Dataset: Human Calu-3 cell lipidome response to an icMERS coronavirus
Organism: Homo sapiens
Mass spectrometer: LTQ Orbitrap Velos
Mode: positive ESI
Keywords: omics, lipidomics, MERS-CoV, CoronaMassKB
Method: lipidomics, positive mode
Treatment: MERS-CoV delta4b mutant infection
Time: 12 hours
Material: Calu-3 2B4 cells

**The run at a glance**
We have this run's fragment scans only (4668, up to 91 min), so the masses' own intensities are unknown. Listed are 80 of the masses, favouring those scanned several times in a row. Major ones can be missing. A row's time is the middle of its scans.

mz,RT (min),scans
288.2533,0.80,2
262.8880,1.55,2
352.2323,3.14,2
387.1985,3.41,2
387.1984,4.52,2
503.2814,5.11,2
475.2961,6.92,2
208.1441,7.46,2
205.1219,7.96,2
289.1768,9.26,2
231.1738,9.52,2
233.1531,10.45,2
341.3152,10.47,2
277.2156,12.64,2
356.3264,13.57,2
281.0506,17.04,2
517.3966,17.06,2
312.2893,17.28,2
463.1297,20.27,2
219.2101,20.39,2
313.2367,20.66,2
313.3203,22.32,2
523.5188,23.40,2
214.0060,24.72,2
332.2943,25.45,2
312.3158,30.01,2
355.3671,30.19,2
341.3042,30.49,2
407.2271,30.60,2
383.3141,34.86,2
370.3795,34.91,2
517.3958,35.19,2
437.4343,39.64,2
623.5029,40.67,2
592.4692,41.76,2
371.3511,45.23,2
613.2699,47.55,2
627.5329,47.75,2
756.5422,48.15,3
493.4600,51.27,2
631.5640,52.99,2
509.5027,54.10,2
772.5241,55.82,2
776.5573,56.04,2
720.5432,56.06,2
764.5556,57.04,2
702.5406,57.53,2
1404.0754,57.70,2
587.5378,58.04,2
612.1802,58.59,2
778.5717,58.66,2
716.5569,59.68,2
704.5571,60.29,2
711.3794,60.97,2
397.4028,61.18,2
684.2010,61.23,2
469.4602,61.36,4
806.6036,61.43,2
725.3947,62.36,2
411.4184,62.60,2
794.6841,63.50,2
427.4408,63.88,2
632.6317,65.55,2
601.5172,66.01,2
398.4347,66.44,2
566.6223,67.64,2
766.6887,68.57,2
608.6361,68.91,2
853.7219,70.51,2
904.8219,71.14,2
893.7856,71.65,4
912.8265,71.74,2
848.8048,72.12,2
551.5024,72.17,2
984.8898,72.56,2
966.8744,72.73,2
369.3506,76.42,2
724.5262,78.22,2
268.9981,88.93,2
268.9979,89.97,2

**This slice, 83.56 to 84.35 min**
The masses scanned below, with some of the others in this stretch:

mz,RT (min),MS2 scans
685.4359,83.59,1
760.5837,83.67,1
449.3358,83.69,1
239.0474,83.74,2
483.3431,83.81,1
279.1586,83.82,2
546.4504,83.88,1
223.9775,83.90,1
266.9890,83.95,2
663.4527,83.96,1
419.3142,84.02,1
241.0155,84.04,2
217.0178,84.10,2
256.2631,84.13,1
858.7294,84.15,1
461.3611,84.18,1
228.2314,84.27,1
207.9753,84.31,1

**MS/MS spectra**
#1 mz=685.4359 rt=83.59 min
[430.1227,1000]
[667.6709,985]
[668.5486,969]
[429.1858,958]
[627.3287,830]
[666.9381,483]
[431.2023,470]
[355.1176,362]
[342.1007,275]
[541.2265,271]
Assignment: Tentative composition C42H63NaO4P+. Another ion of the same compound would help confirm this.

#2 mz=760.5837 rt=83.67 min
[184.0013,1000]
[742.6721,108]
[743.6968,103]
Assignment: Composition C42H83NO8P+; not identified further. A better scan would help confirm this.

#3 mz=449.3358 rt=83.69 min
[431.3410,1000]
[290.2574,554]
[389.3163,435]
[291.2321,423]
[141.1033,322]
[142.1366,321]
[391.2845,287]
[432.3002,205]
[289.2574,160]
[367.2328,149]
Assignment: Tentative composition C26H45N2O4+.

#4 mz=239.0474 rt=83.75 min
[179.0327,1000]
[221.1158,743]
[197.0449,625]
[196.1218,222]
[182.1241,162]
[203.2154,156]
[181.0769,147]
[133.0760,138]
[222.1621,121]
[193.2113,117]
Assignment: Reads as inorganic or metal-containing ion. A better scan would help confirm this. (p = 0.78)

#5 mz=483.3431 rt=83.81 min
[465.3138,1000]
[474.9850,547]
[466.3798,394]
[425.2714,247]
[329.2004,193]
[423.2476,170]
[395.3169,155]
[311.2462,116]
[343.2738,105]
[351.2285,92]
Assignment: Tentative composition C29H48NaO4+. Another ion of the same compound would help confirm this.

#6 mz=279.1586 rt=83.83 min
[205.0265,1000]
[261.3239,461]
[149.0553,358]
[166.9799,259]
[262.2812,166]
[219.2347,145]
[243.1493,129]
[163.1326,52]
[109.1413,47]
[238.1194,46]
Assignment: Composition C16H23O4+; not identified further. A better scan would help confirm this. Much of the strong signal is not assigned to this ion.

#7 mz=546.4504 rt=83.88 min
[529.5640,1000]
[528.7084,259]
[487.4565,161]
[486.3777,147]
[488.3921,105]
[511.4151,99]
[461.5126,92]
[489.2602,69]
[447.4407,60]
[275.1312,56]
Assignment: Tentative composition C34H60NO4+. A better scan would help confirm this. Much of the strong signal is not assigned to this ion.

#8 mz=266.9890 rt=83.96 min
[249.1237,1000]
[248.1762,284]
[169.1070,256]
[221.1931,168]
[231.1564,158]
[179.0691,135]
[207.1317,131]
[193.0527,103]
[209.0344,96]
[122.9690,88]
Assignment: Reads as inorganic or metal-containing ion. A better scan would help confirm this. (p = 0.78)

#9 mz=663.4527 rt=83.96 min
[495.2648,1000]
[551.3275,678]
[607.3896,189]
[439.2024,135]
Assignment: Tentatively Tris(2,4-di-tert-butylphenyl)phosphate, CC(C)(C)c1ccc(OP(=O)(Oc2ccc(C(C)(C)C)cc2C(C)(C)C)Oc2ccc(C(C)(C)C)cc2C(C)(C)C)c(C(C)(C)C)c1 (C42H63O4P, [M+H]+). (p = 0.54).
Peak assignments:
439.2024 = C26H32O4P+
495.2648 = C30H40O4P+
551.3275 = C34H48O4P+
607.3896 = C38H56O4P+ loss of C4H8
Chance of each structure for C42H63O4P [M+H]+:
Tris(2,4-di-tert-butylphenyl)phosphate, CC(C)(C)c1ccc(OP(=O)(Oc2ccc(C(C)(C)C)cc2C(C)(C)C)Oc2ccc(C(C)(C)C)cc2C(C)(C)C)c(C(C)(C)C)c1 54%
tris(3,5-ditert-butylphenyl) phosphate, CC(C)(C)c1cc(OP(=O)(Oc2cc(C(C)(C)C)cc(C(C)(C)C)c2)Oc2cc(C(C)(C)C)cc(C(C)(C)C)c2)cc(C(C)(C)C)c1 4%
other 42%

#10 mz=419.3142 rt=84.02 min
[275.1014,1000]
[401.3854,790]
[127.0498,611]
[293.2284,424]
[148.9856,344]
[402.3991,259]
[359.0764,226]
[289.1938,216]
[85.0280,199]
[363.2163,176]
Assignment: Composition C26H43O4+; not identified further. A better scan would help confirm this. Much of the strong signal is not assigned to this ion.

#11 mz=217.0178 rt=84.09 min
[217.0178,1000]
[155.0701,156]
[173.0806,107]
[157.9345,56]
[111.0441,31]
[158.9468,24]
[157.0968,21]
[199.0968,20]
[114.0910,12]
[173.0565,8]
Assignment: Low-mass fragments fit 111.0441 C6H7O2+.

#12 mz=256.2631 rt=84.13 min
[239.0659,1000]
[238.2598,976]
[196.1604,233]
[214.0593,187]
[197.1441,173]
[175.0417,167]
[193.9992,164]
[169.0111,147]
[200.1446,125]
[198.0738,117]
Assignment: Tentative composition C16H34NO+. A better scan would help confirm this. Much of the strong signal is not assigned to this ion.

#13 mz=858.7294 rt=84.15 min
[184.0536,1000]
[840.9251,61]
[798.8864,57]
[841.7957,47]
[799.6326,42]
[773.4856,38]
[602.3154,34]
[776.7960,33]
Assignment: Tentative composition C50H101NO7P+. A better scan would help confirm this.

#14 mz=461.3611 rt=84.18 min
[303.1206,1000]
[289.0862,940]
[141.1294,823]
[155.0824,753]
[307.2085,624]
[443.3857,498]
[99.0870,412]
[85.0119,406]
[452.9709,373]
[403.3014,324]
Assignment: Tentative composition C29H49O4+. A better scan would help confirm this. Much of the strong signal is not assigned to this ion.

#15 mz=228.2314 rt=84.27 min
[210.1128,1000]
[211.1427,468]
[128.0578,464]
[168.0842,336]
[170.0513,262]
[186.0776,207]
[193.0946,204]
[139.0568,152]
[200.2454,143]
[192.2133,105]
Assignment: Tentative composition C14H30NO+. Much of the strong signal is not assigned to this ion.

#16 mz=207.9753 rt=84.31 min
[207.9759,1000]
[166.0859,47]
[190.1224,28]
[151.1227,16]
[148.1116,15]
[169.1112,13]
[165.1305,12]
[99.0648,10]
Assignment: Unknown.

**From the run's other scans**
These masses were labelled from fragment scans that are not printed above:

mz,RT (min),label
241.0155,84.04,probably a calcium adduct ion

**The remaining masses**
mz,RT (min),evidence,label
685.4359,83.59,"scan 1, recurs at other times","tentatively C42H63NaO4P+ (perhaps background, or a peak's tail)"
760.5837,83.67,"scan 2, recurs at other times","probably C42H83NO8P+ (perhaps background, or a peak's tail)"
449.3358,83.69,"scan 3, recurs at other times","tentatively C26H45N2O4+ (perhaps background, or a peak's tail)"
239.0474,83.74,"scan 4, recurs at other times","probably an inorganic or metal-containing ion (perhaps background, or a peak's tail)"
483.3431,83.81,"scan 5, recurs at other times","tentatively C29H48NaO4+ (perhaps background, or a peak's tail)"
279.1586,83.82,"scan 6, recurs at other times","probably C16H23O4+ (the spectrum may be mixed) (perhaps background, or a peak's tail)"
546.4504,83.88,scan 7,tentatively C34H60NO4+ (the spectrum may be mixed)
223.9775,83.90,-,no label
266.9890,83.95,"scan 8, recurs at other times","probably an inorganic or metal-containing ion (perhaps background, or a peak's tail)"
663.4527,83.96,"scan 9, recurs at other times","tentatively Tris(2,4-di-tert-butylphenyl)phosphate, C42H63O4P [M+H]+, usually a lab contaminant (perhaps background, or a peak's tail)"
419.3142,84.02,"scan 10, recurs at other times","probably C26H43O4+ (the spectrum may be mixed) (perhaps background, or a peak's tail)"
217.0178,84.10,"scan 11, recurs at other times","no label (perhaps background, or a peak's tail)"
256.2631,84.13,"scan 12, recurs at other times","tentatively C16H34NO+ (the spectrum may be mixed) (perhaps background, or a peak's tail)"
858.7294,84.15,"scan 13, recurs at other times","tentatively C50H101NO7P+ (perhaps background, or a peak's tail)"
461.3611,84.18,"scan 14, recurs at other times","tentatively C29H49O4+ (the spectrum may be mixed) (perhaps background, or a peak's tail)"
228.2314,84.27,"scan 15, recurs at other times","tentatively C14H30NO+ (the spectrum may be mixed) (perhaps background, or a peak's tail)"
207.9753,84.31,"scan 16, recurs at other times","no label (perhaps background, or a peak's tail)"